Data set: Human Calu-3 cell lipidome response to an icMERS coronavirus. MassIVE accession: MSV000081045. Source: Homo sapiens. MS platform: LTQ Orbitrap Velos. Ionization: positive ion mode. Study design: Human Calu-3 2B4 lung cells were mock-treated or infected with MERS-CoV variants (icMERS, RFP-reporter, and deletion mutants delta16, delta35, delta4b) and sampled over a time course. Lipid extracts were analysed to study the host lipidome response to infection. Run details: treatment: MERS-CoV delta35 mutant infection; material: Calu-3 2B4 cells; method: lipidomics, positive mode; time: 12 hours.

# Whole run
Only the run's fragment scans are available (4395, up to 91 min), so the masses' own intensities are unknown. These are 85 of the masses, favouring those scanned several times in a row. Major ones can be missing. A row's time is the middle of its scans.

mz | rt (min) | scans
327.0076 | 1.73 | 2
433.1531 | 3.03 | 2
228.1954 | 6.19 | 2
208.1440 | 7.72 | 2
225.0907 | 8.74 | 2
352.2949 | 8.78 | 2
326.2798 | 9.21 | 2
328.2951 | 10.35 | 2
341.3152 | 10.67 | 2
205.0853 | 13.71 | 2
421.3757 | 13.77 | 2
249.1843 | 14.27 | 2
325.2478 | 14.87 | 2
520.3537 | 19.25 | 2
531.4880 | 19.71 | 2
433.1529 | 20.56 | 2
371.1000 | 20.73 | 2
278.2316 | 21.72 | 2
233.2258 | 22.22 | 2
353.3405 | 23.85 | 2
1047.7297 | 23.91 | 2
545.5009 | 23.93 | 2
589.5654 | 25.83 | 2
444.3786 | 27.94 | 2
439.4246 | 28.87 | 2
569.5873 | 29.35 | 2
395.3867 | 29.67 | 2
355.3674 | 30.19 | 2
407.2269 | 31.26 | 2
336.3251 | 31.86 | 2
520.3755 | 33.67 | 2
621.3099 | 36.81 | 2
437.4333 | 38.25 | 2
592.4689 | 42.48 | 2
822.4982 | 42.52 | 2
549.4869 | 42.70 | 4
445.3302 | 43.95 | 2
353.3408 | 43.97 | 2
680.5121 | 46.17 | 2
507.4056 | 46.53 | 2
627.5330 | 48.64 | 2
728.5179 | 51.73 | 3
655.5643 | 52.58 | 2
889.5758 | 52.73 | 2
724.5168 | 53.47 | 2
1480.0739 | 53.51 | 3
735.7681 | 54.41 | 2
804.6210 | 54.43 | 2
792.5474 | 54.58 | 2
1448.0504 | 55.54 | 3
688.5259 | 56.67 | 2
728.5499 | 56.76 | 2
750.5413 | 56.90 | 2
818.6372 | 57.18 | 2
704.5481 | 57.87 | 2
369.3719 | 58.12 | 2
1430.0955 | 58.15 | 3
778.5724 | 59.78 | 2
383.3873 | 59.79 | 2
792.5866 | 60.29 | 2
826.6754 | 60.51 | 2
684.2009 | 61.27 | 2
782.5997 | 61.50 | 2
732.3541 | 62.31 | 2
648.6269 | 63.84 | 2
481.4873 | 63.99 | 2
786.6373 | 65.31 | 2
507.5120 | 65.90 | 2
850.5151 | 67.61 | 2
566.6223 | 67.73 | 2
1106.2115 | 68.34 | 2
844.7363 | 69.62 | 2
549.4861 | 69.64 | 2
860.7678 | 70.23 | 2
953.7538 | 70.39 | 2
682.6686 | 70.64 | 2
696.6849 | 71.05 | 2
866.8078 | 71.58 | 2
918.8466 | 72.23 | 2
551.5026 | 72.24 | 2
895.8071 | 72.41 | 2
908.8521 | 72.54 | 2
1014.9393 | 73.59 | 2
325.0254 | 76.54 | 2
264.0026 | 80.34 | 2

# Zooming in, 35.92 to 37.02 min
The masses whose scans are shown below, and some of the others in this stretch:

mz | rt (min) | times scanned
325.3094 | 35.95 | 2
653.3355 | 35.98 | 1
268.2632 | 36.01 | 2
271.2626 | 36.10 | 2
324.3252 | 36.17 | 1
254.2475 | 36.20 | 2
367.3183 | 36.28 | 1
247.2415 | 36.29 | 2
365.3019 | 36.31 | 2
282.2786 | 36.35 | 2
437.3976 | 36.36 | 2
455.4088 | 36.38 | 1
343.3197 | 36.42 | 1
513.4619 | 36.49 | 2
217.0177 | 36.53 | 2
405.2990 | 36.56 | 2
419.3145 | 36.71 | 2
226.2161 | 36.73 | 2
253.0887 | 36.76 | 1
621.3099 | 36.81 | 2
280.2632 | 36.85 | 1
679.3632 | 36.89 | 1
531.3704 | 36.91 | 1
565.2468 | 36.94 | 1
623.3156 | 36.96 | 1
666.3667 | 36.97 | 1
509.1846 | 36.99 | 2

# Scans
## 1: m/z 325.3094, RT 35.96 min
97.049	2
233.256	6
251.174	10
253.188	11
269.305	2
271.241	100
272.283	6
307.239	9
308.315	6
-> Composition C21H41O2+; not identified further. A better scan would help confirm this.

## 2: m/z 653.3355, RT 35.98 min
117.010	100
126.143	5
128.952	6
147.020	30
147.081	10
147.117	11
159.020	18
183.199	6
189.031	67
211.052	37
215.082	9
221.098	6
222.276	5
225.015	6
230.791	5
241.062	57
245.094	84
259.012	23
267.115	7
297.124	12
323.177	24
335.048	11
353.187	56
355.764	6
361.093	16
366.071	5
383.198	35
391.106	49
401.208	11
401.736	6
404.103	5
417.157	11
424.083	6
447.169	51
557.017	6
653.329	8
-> Fragment formulas: 245.094 C11H18O4P+, 241.062 C11H14O4P+, 189.031 C7H10O4P+. Best ion formula, uncertain: C34H55O8P2+. Estimated probability 0.50.

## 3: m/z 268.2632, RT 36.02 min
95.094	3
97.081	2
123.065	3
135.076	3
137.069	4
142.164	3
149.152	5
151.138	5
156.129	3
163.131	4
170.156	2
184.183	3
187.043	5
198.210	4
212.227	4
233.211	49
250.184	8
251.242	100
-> Composition C17H34NO+; not identified further. A better scan would help confirm this. Much of the strong signal is not assigned to this ion.

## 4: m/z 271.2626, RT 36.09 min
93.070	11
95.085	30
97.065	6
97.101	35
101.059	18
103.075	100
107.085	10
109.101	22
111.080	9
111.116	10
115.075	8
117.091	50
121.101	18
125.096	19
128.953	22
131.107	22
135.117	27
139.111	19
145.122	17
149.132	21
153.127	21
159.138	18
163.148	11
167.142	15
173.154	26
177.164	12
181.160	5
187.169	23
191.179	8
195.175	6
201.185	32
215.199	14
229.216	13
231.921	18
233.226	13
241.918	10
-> Assigned product ions: 117.091 C6H13O2+, 103.075 C5H11O2+, 97.101 C7H13+. Tentative: Methyl hexadecanoate (C17H34O2, [M+H]+), CCCCCCCCCCCCCCCC(=O)OC, or a close isomer. The spectrum does not place double bonds or branches. Belongs to Lipids and lipid-like molecules / Fatty Acyls.

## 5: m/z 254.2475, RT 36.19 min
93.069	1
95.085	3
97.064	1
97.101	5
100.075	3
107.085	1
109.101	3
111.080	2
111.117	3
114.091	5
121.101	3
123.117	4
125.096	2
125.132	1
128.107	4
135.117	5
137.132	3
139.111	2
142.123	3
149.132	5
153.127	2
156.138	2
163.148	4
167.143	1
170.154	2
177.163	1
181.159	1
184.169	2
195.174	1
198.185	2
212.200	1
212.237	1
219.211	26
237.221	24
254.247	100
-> Assigned ions: 237.221 C16H29O+, 219.211 C16H27+. Ion C16H32NO+, likely [M+H]+ of C16H31NO; structure open. Estimated probability 0.91.

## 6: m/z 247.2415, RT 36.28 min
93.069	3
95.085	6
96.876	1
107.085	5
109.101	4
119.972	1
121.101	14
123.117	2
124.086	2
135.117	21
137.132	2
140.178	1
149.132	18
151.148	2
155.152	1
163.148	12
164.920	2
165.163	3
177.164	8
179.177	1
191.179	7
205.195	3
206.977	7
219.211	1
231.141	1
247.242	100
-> Fragment formulas: 149.132 C11H17+, 135.117 C10H15+. Composition C18H31+; not identified further. Estimated probability 1.00.

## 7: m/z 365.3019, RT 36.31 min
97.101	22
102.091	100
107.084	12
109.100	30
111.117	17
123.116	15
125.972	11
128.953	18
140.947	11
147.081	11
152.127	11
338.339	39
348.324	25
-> Best ion formula, uncertain: C21H42NaO3+. Another ion of the same compound would help confirm this. Much of the strong signal is not assigned to this ion.

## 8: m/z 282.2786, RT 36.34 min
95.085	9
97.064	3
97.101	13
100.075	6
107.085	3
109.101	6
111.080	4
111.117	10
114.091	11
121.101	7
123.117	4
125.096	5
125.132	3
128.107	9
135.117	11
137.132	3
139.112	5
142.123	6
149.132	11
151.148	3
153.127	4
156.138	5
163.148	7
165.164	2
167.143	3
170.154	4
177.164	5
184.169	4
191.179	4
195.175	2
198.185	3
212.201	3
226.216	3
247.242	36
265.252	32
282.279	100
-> Neutral losses: H3N (ammonia) to 265.252. Lipid FA 18:1 amide (C18H35NO, [M+H]+), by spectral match. The chain is known only by its carbons and double bonds.

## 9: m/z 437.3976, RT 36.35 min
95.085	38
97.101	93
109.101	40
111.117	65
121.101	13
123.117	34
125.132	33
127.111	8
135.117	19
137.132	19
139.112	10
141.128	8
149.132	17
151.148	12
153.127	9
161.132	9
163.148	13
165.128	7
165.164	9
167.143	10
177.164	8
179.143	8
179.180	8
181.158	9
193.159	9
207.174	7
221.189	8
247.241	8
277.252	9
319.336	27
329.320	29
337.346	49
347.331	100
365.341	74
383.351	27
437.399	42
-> Fragment formulas: 365.341 C24H45O2+, 347.331 C24H43O+, 111.117 C8H15+, 97.101 C7H13+. Best ion formula, uncertain: C28H53O3+. Estimated probability 0.72.

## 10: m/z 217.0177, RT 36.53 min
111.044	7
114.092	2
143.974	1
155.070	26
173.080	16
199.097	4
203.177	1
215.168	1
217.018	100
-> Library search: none. No formula scored well. Fragments with one fitting formula: 111.044 C6H7O2+.

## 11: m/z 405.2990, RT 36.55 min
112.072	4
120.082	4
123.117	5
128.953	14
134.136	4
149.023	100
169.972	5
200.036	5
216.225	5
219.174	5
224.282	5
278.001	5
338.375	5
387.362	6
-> Best ion formula, uncertain: C25H41O4+. A better scan would help confirm this. Estimated probability 0.87.

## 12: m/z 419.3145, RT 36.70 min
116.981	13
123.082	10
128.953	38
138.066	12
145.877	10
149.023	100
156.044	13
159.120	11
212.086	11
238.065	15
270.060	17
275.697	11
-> Best ion formula, uncertain: C26H43O4+.

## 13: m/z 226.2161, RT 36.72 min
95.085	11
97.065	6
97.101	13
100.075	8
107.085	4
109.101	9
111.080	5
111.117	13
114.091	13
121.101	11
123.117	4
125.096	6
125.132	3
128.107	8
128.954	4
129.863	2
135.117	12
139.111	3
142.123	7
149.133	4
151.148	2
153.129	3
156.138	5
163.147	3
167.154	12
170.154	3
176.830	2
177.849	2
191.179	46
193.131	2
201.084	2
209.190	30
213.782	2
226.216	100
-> Fragment formulas: 209.190 C14H25O+, 191.179 C14H23+, 121.101 C9H13+, 114.091 C6H12NO+, 111.117 C8H15+, 97.101 C7H13+. Composition C14H28NO+; not identified further. Estimated probability 0.92. Likely class: Fatty Acyls.

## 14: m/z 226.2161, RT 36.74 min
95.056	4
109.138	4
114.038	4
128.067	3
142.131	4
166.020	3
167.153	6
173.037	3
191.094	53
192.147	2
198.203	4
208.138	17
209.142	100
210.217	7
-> Composition C14H28NO+; not identified further. A better scan would help confirm this. Much of the strong signal is not assigned to this ion.

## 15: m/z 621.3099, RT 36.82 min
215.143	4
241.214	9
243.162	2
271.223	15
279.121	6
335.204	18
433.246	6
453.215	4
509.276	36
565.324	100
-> Composition C33H51O7P2+; not identified further. A better scan would help confirm this.

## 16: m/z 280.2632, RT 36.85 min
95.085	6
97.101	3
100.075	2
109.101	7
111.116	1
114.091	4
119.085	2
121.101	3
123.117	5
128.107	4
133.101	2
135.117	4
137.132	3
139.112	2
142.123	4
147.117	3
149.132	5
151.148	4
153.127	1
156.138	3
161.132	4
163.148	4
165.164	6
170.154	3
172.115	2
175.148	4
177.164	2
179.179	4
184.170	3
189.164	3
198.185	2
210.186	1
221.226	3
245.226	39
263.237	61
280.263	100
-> Assigned product ions: 263.237 C18H31O+, 245.226 C18H29+, 165.164 C12H21+, 149.132 C11H17+, 109.101 C8H13+, 95.085 C7H11+. Composition C18H34NO+; not identified further. Estimated probability 1.00.

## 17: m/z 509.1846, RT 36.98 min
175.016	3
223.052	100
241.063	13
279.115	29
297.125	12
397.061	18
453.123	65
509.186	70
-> Reads as metal adduct ion. Estimated probability 0.66.

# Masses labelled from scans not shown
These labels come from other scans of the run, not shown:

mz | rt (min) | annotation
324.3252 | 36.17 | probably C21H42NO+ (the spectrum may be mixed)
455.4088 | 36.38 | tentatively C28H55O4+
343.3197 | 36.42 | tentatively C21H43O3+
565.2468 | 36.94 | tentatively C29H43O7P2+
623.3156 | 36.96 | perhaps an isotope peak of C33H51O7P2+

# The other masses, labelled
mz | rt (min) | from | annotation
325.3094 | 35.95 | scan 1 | probably C21H41O2+
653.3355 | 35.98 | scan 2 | tentatively C34H55O8P2+
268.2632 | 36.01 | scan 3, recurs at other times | probably C17H34NO+ (the spectrum may be mixed) (perhaps background, or a peak's tail)
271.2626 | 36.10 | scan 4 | tentatively Methyl hexadecanoate or an isomer, C17H34O2 [M+H]+
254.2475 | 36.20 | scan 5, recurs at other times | probably C16H31NO [M+H]+ (perhaps background, or a peak's tail)
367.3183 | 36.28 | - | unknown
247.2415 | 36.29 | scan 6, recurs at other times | C18H31+ (perhaps background, or a peak's tail)
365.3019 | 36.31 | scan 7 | tentatively C21H42NaO3+ (the spectrum may be mixed)
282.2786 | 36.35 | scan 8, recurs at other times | putatively FA 18:1 amide, C18H35NO [M+H]+, usually a lab contaminant (perhaps background, or a peak's tail)
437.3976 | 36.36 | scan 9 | tentatively C28H53O3+
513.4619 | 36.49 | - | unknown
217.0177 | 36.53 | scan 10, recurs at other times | unknown (perhaps background, or a peak's tail)
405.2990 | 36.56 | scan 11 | tentatively C25H41O4+
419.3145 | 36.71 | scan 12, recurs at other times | tentatively C26H43O4+ (perhaps background, or a peak's tail)
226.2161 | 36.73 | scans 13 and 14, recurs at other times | C14H28NO+ (perhaps background, or a peak's tail)
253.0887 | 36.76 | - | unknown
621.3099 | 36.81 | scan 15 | probably C33H51O7P2+
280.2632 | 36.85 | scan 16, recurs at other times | C18H34NO+ (perhaps background, or a peak's tail)
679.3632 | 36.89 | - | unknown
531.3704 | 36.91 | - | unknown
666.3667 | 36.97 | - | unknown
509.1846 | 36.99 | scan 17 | probably a metal adduct ion